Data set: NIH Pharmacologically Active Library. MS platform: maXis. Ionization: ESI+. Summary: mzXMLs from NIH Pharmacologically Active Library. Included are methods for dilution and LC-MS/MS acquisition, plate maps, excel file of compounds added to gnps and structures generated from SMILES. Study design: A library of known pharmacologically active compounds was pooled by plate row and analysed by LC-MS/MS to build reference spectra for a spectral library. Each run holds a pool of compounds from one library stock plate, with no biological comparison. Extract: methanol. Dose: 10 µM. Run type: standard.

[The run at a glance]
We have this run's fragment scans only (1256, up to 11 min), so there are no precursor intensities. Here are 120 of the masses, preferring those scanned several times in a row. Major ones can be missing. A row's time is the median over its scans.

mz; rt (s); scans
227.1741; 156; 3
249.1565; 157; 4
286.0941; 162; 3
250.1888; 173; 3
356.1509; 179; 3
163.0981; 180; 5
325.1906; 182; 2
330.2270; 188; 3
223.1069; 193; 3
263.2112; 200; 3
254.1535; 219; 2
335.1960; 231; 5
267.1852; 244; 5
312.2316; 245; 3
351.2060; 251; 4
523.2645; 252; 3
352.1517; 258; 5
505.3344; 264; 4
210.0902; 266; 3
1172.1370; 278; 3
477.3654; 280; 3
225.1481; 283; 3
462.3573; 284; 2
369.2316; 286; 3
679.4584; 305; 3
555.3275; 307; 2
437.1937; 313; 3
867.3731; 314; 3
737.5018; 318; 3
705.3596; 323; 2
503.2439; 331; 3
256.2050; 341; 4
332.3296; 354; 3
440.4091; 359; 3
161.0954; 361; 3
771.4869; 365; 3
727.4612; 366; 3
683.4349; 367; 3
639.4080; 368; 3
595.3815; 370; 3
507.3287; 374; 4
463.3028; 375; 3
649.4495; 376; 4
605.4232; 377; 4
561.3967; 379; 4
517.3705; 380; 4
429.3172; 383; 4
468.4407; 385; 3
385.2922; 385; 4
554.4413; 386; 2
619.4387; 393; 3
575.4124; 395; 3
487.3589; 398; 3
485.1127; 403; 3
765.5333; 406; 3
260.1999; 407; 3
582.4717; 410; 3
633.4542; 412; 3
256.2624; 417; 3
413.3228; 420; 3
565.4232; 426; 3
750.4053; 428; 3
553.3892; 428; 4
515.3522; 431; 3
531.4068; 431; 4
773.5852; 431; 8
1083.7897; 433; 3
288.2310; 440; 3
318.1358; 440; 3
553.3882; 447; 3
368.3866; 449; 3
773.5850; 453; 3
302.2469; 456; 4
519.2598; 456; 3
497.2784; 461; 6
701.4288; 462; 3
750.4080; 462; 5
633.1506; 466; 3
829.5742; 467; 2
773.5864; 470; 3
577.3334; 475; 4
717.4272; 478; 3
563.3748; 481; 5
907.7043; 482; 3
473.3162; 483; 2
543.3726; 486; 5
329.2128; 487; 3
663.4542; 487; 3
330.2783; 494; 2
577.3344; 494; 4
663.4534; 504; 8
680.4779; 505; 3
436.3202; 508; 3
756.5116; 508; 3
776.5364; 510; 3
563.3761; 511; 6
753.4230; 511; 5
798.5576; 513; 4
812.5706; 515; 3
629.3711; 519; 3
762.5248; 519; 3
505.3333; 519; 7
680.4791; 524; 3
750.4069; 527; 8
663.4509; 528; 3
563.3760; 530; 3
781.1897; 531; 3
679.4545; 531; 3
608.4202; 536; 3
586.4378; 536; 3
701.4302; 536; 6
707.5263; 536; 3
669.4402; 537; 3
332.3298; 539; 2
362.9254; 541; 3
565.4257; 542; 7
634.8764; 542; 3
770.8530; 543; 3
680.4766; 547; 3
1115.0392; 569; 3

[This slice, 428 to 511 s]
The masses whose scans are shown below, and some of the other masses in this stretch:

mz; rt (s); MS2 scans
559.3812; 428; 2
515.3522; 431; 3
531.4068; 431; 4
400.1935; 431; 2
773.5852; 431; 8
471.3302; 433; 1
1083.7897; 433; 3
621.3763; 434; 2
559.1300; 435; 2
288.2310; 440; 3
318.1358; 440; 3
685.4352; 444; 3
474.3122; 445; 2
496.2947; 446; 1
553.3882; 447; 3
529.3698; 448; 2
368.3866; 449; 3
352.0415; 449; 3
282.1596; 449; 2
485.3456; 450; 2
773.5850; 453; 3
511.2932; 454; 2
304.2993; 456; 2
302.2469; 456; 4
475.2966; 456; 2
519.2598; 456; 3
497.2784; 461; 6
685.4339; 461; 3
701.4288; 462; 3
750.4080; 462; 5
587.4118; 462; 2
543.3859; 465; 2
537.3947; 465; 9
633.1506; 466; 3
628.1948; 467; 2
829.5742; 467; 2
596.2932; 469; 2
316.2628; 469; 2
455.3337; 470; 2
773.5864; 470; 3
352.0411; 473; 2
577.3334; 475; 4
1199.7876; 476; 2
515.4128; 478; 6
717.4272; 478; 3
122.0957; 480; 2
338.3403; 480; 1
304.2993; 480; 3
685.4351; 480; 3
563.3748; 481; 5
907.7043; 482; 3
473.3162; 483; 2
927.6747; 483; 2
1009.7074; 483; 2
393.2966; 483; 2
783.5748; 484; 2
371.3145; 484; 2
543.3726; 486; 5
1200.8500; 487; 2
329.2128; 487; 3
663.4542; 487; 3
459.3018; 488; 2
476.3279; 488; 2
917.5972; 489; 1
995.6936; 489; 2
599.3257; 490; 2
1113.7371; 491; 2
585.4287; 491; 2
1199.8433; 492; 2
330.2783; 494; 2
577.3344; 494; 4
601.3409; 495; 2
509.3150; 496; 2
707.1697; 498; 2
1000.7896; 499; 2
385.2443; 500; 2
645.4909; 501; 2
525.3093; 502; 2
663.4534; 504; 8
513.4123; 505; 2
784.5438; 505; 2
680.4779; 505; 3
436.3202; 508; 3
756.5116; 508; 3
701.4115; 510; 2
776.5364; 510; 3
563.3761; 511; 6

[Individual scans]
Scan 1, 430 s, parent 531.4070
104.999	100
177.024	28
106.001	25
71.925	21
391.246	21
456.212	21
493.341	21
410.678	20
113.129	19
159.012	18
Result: Tentative composition C30H59O5S+. Much of the strong signal is not assigned to this ion.

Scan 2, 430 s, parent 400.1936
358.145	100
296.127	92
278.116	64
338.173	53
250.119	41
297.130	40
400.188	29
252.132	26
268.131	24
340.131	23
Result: [M+H]+ of C23H29NO3S, probably CCCOC(=O)c1c(-c2ccccc2)nc(CC)c(C(=O)SCC)c1CCC. Confidence 0.79.
Chance of each structure: CCCOC(=O)c1c(-c2ccccc2)nc(CC)c(C(=O)SCC)c1CCC as [M+H]+ (79%) | CCCOC(=O)c1c(CC)c(C(=O)SCC)c(CC)[n+](C)c1-c1ccccc1 as [M]+ (6%) | something else (15%)
Peak assignments: 268.131: C17H18NO2+ | 278.116: C18H16NO2+ | 358.145: C20H24NO3S+ loss of C3H6

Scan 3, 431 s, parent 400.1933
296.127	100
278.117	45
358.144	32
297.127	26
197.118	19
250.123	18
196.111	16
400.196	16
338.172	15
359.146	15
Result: C23H29NO3S, seen as [M+H]+; assigned to CCCOC(=O)c1c(-c2ccccc2)nc(CC)c(C(=O)SCC)c1CCC. Confidence 1.00.
Chance of each structure for C23H29NO3S [M+H]+: CCCOC(=O)c1c(-c2ccccc2)nc(CC)c(C(=O)SCC)c1CCC (100%) | something else (0%)
Peak assignments: 196.111: C14H14N+ | 197.118: C11H17O3+ | 297.127: C19H21OS+ | 338.172: C21H24NO3+ loss of C2H6S | 358.144: C20H24NO3S+ loss of C3H6 | 400.196: C23H30NO3S+ (precursor)

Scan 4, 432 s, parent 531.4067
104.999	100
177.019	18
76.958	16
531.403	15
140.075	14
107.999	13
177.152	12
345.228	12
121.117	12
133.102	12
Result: Tentative composition C30H59O5S+. A better scan would help confirm this. Confidence 0.71.
Chance of each structure for C30H58O5S [M+H]+: Didodecyl 3,3'-sulphinylbispropionate, CCCCCCCCCCCCOC(=O)CC[S+]([O-])CCC(=O)OCCCCCCCCCCCC (30%) | something else (70%)
Peak assignments: 104.999: C3H5O2S+ | 133.102: C10H13+ | 531.403: C30H59O5S+ (precursor)

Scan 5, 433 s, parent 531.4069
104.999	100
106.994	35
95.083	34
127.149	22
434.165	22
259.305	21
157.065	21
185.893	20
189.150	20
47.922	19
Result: Likely Didodecyl 3,3'-sulphinylbispropionate, CCCCCCCCCCCCOC(=O)CC[S+]([O-])CCC(=O)OCCCCCCCCCCCC or a close isomer (C30H58O5S, [M+H]+). Much of the strong signal is not assigned to this ion.

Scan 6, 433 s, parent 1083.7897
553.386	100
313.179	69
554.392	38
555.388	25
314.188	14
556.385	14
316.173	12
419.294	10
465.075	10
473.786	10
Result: Elutes with scan 5, and together they fit one molecule, C30H58O5S, as [M+H]+ there and [2M+Na]+ here. From this scan alone: Tentative composition C66H108NaO10+. Another ion of the same compound would help confirm this. Much of the strong signal is not assigned to this ion.

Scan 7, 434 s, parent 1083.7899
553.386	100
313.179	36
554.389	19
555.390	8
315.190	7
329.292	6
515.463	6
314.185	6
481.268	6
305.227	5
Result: Elutes with scan 5, and together they fit one molecule, C30H58O5S, as [M+H]+ there and [2M+Na]+ here. Without that clue: Tentative composition C66H108NaO10+. Another ion of the same compound would help confirm this. Much of the strong signal is not assigned to this ion.

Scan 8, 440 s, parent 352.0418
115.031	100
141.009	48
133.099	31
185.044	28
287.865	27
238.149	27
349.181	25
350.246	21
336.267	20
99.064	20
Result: [M+H]+ of C14H13N3O4S2: Meloxicam, Cc1cnc(NC(=O)C2=C(O)c3ccccc3S(=O)(=O)N2C)s1, or an isomer much like it.

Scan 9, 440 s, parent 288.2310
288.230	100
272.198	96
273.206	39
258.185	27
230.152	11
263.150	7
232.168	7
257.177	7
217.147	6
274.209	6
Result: C19H30NO+; most likely C19H29NO as [M+H]+. No structure assigned. Confidence 0.75.
Chance of each structure for C19H29NO [M+H]+: CC(C)(C)c1cc(C(C)(C)C)c2oc(C(C)(C)C)nc2c1 (in silico) (9%) | CC(C)(C)c1cc2c(c(C(C)(C)C)n1)OCC21CCCC1 (4%) | something else (87%)
Peak assignments: 230.152: C15H20NO+ loss of C4H10 | 232.168: C15H22NO+ loss of C4H8 | 258.185: C17H24NO+ loss of C2H6 | 272.198: C18H26NO+ loss of CH4 | 288.230: C19H30NO+ (precursor)

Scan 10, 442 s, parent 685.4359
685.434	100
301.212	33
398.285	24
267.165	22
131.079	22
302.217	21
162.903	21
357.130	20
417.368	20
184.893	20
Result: Composition C42H63NaO4P+; not identified further. Another ion of the same compound would help confirm this.

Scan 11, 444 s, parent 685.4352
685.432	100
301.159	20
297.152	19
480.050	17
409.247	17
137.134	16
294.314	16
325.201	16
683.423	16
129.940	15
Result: Composition C42H63NaO4P+; not identified further. Another ion of the same compound would help confirm this.

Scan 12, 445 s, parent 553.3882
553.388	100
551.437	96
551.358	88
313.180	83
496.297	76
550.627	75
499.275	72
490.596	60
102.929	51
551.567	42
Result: Tentative composition C33H54NaO5+. A better scan would help confirm this. Much of the strong signal is not assigned to this ion.

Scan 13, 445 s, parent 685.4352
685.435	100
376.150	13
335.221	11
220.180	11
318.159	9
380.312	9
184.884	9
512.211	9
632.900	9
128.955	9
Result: Composition C42H63NaO4P+; not identified further. Another ion of the same compound would help confirm this.

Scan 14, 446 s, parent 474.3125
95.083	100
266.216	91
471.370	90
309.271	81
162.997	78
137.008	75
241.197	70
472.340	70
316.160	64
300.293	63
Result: Tentative composition C28H45NO3P+. A better scan would help confirm this. Much of the strong signal is not assigned to this ion.

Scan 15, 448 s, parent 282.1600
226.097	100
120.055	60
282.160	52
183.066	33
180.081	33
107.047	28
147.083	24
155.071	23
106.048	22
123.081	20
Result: Tentative composition C17H20N3O+.

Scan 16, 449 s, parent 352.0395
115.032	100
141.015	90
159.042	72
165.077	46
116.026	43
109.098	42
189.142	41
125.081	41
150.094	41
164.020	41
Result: [M+H]+ of C14H13N3O4S2; best candidate, uncertain: Meloxicam, Cc1cnc(NC(=O)C2=C(O)c3ccccc3S(=O)(=O)N2C)s1.

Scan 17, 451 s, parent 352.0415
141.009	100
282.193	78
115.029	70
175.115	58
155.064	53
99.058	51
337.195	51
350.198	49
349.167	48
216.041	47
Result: [M+H]+ of C14H13N3O4S2; best candidate, uncertain: Meloxicam, Cc1cnc(NC(=O)C2=C(O)c3ccccc3S(=O)(=O)N2C)s1. Much of the strong signal is not assigned to this ion.

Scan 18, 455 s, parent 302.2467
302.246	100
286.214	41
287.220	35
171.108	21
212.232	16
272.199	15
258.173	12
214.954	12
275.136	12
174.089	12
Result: Tentative composition C20H32NO+. A better scan would help confirm this.

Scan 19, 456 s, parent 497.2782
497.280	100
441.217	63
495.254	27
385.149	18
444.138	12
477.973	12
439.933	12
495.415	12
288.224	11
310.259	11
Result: Tentative composition C28H43NaO4P+. Another ion of the same compound would help confirm this.

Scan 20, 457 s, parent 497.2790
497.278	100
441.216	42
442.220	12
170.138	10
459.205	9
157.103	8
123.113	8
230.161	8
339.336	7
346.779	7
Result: Tentative composition C28H43NaO4P+. Another ion of the same compound would help confirm this.

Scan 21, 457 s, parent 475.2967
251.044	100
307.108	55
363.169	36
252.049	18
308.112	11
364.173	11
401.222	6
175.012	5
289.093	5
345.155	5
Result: [M+H]+ of C28H43O4P; best candidate, uncertain: bis(2,4-ditert-butylphenyl) hydrogen phosphate, CC(C)(C)c1ccc(OP(=O)(O)Oc2ccc(C(C)(C)C)cc2C(C)(C)C)c(C(C)(C)C)c1. A better scan would help confirm this. Confidence 0.56.
Chance of each structure for C28H43O4P [M+H]+: bis(2,4-ditert-butylphenyl) hydrogen phosphate, CC(C)(C)c1ccc(OP(=O)(O)Oc2ccc(C(C)(C)C)cc2C(C)(C)C)c(C(C)(C)C)c1 (56%) | something else (44%)
Peak assignments: 251.044: C12H12O4P+ | 307.108: C16H20O4P+ | 363.169: C20H28O4P+ | 401.222: C24H34O3P+ loss of C4H10O

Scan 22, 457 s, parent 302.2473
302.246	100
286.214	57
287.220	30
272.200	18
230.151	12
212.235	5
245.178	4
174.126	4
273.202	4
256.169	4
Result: Tentative composition C20H32NO+. Confidence 0.66.
Peak assignments: 174.126: C12H16N+ | 230.151: C15H20NO+ loss of C5H12 | 272.200: C18H26NO+ loss of C2H6 | 286.214: C19H28NO+ loss of CH4

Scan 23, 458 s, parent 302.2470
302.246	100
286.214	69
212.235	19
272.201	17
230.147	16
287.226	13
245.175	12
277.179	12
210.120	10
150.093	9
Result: Tentative composition C20H32NO+. Confidence 0.69.
Peak assignments: 150.093: C9H12NO+ | 272.201: C18H26NO+ loss of C2H6 | 286.214: C19H28NO+ loss of CH4 | 302.246: C20H32NO+ (precursor)

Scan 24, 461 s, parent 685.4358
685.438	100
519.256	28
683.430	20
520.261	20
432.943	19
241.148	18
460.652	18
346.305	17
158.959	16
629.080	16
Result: Tentative composition C42H63NaO4P+. Another ion of the same compound would help confirm this.

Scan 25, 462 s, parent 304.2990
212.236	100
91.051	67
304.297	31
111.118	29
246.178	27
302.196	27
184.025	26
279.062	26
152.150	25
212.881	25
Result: Tentatively Benzododecinium, CCCCCCCCCCCC[N+](C)(C)Cc1ccccc1 or a related isomer (C21H38N, [M]+). Much of the strong signal is not assigned to this ion.

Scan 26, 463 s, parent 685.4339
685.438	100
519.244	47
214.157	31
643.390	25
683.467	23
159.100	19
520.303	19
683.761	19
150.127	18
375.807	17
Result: Tentative composition C42H63NaO4P+. Another ion of the same compound would help confirm this. Much of the strong signal is not assigned to this ion.

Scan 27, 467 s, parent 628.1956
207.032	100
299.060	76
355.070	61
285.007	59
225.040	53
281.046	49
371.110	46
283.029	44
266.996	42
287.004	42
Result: Likely siloxane background ion. A better scan would help confirm this. Confidence 0.93.

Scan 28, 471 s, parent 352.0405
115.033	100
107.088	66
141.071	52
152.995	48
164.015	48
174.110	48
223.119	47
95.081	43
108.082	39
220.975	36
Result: [M+H]+ of C14H13N3O4S2: Meloxicam, Cc1cnc(NC(=O)C2=C(O)c3ccccc3S(=O)(=O)N2C)s1, or an isomer much like it. Confidence 0.95.
Chance of each structure for C14H13N3O4S2 [M+H]+: Meloxicam, Cc1cnc(NC(=O)C2=C(O)c3ccccc3S(=O)(=O)N2C)s1 (50%) | something else (50%)
Peak assignments: 108.082: C7H10N+ | 115.033: C4H7N2S+ | 141.071: C11H9+ | 152.995: C2H5N2O4S+ | 164.015: C8H6NOS+

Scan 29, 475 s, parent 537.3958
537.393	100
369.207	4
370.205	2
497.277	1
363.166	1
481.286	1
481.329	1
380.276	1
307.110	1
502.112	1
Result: Tentative composition C30H58NaO4S+. Another ion of the same compound would help confirm this.

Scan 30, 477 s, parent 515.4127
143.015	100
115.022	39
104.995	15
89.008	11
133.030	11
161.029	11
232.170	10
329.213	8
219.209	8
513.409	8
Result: Tentative composition C30H59O4S+. Confidence 0.87.
Peak assignments: 115.022: C5H7OS+ | 133.030: C5H9O2S+ | 143.015: C6H7O2S+ | 219.209: C16H27+ | 329.213: C18H33O3S+

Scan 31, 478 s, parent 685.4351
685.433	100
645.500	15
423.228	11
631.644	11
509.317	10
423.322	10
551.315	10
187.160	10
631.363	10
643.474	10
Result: Tentative composition C42H63NaO4P+. Another ion of the same compound would help confirm this.

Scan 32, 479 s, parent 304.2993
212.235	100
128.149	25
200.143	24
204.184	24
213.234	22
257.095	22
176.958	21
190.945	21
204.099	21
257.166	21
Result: Tentatively Benzododecinium, CCCCCCCCCCCC[N+](C)(C)Cc1ccccc1 or a related isomer (C21H38N, [M]+). Much of the strong signal is not assigned to this ion.

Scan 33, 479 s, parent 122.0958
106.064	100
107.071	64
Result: [M+H]+ of C8H11N; best candidate, uncertain: N,N-Dimethylaniline, CN(C)c1ccccc1. Confidence 0.58.
Chance of each structure for C8H11N [M+H]+: N,N-Dimethylaniline, CN(C)c1ccccc1 (58%) | 2,4,6-Trimethylpyridine, Cc1cc(C)nc(C)c1 (5%) | something else (37%)
Peak assignments: 106.064: C7H8N+ loss of CH4

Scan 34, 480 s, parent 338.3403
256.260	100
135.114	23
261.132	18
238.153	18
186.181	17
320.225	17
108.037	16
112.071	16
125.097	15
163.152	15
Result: Tentative composition C22H44NO+. A better scan would help confirm this. Much of the strong signal is not assigned to this ion.

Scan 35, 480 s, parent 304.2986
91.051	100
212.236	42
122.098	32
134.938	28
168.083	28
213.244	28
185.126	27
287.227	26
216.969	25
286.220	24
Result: Tentative composition C21H38N+. Much of the strong signal is not assigned to this ion.

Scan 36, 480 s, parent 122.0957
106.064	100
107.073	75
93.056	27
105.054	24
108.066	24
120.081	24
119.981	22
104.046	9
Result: C8H12N+; most likely C8H11N as [M+H]+. No structure assigned. Confidence 0.93.
Chance of each structure for C8H11N [M+H]+: 2,4,6-Trimethylpyridine, Cc1cc(C)nc(C)c1 (13%) | N,N-Dimethylaniline, CN(C)c1ccccc1 (6%) | something else (81%)
Peak assignments: 106.064: C7H8N+ loss of CH4

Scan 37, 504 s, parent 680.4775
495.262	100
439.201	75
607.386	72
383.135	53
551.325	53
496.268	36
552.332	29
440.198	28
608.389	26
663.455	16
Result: Composition C42H67NO4P+; not identified further. Confidence 0.94.
Peak assignments: 383.135: C22H24O4P+ | 439.201: C26H32O4P+ | 440.198: C25H31NO4P+ | 495.262: C30H40O4P+ | 551.325: C34H48O4P+ | 607.386: C38H56O4P+ loss of C4H11N | 663.455: C42H64O4P+ loss of NH3

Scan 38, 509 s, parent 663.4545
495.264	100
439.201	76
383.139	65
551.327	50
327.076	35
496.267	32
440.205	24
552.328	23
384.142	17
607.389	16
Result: [M+H]+ of C42H63O4P, probably Tris(2,4-di-tert-butylphenyl)phosphate, CC(C)(C)c1ccc(OP(=O)(Oc2ccc(C(C)(C)C)cc2C(C)(C)C)Oc2ccc(C(C)(C)C)cc2C(C)(C)C)c(C(C)(C)C)c1. Confidence 0.83.
Chance of each structure for C42H63O4P [M+H]+: Tris(2,4-di-tert-butylphenyl)phosphate, CC(C)(C)c1ccc(OP(=O)(Oc2ccc(C(C)(C)C)cc2C(C)(C)C)Oc2ccc(C(C)(C)C)cc2C(C)(C)C)c(C(C)(C)C)c1 (83%) | something else (17%)
Peak assignments: 383.139: C22H24O4P+ | 439.201: C26H32O4P+ | 495.264: C30H40O4P+ | 551.327: C34H48O4P+ | 607.389: C38H56O4P+ loss of C4H8

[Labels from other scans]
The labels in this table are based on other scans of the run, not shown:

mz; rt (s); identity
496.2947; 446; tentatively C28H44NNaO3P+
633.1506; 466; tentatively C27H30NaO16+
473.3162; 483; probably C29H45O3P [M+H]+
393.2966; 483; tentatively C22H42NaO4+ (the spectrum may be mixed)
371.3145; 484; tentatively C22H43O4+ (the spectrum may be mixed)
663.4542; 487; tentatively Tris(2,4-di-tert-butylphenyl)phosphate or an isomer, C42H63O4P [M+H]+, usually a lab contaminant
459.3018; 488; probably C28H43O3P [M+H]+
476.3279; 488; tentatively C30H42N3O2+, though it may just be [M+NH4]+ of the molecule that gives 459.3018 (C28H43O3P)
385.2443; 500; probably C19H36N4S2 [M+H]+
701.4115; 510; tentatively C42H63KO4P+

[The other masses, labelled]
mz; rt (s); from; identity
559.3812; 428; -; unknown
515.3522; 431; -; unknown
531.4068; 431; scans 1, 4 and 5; likely Didodecyl 3,3'-sulphinylbispropionate or an isomer, C30H58O5S [M+H]+ (the spectrum may be mixed), usually a lab contaminant
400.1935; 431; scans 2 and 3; likely CCCOC(=O)c1c(-c2ccccc2)nc(CC)c(C(=O)SCC)c1CCC, C23H29NO3S [M+H]+
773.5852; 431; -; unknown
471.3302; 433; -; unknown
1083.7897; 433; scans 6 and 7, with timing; tentatively C66H108NaO10+ (the spectrum may be mixed), though it may just be [2M+Na]+ of the molecule that gives 531.4068 (likely Didodecyl 3,3'-sulphinylbispropionate or an isomer), usually a lab contaminant
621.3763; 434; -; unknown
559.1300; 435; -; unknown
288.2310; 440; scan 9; probably C19H29NO [M+H]+
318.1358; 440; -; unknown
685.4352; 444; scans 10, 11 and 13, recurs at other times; probably C42H63NaO4P+ (perhaps background, or a peak's tail)
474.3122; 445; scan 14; tentatively C28H45NO3P+ (the spectrum may be mixed)
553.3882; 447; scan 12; tentatively C33H54NaO5+ (the spectrum may be mixed)
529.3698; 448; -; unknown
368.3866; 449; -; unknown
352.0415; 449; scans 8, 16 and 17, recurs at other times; likely Meloxicam or an isomer, C14H13N3O4S2 [M+H]+ (perhaps background, or a peak's tail)
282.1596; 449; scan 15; tentatively C17H20N3O+
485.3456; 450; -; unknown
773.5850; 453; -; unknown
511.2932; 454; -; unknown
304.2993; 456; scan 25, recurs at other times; tentatively Benzododecinium or an isomer, C21H38N [M]+ (the spectrum may be mixed), usually a lab contaminant (perhaps background, or a peak's tail)
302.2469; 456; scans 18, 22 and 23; tentatively C20H32NO+
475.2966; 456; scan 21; tentatively bis(2,4-ditert-butylphenyl) hydrogen phosphate, C28H43O4P [M+H]+, usually a lab contaminant
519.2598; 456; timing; probably [M+2Na-H]+ of the molecule that gives 475.2966 (C28H43O4P), usually a lab contaminant
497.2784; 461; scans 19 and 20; tentatively C28H43NaO4P+
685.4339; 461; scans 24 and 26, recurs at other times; tentatively C42H63NaO4P+ (perhaps background, or a peak's tail)
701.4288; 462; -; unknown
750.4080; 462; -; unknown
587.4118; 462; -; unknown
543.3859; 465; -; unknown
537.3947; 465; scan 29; tentatively C30H58NaO4S+
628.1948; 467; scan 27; probably a siloxane background ion
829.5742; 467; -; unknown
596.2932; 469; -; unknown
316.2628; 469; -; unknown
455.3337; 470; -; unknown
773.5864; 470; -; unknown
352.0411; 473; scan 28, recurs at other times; Meloxicam or an isomer, C14H13N3O4S2 [M+H]+ (perhaps background, or a peak's tail)
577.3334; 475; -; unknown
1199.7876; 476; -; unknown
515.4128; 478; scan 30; tentatively C30H59O4S+
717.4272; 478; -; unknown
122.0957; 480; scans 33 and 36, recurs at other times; tentatively N,N-Dimethylaniline, C8H11N [M+H]+, usually a lab contaminant (perhaps background, or a peak's tail)
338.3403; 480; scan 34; tentatively C22H44NO+ (the spectrum may be mixed)
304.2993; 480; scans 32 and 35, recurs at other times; tentatively Benzododecinium or an isomer, C21H38N [M]+ (the spectrum may be mixed), usually a lab contaminant (perhaps background, or a peak's tail)
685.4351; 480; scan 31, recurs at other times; tentatively C42H63NaO4P+ (perhaps background, or a peak's tail)
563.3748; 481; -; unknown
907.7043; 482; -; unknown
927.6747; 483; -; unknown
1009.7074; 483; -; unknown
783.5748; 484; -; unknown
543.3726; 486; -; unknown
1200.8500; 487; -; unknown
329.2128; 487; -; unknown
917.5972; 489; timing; probably [2M+H]+ of the molecule that gives 459.3018 (C28H43O3P)
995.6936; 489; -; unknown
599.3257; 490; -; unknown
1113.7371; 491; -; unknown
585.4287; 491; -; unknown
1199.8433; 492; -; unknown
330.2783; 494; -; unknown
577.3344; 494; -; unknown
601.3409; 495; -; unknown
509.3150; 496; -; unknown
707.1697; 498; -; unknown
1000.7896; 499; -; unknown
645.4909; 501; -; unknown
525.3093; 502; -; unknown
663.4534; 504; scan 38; likely Tris(2,4-di-tert-butylphenyl)phosphate, C42H63O4P [M+H]+, usually a lab contaminant
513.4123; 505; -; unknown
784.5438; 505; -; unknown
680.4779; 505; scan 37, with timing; probably [M+NH4]+ of the molecule that gives 663.4534 (likely Tris(2,4-di-tert-butylphenyl)phosphate), usually a lab contaminant
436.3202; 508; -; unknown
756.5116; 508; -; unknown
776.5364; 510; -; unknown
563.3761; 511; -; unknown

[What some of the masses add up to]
- At 456 s, 2 masses probably come from one molecule, tentatively bis(2,4-ditert-butylphenyl) hydrogen phosphate (C28H43O4P), usually a lab contaminant: 475.2966 [M+H]+ and 519.2598 [M+2Na-H]+.
- At 488 s, 2 masses probably come from one molecule, C28H43O3P: 459.3018 [M+H]+ and 917.5972 [2M+H]+.
- At 504 s, 2 masses probably come from one molecule, likely Tris(2,4-di-tert-butylphenyl)phosphate (C42H63O4P), usually a lab contaminant: 663.4534 [M+H]+ and 680.4779 [M+NH4]+.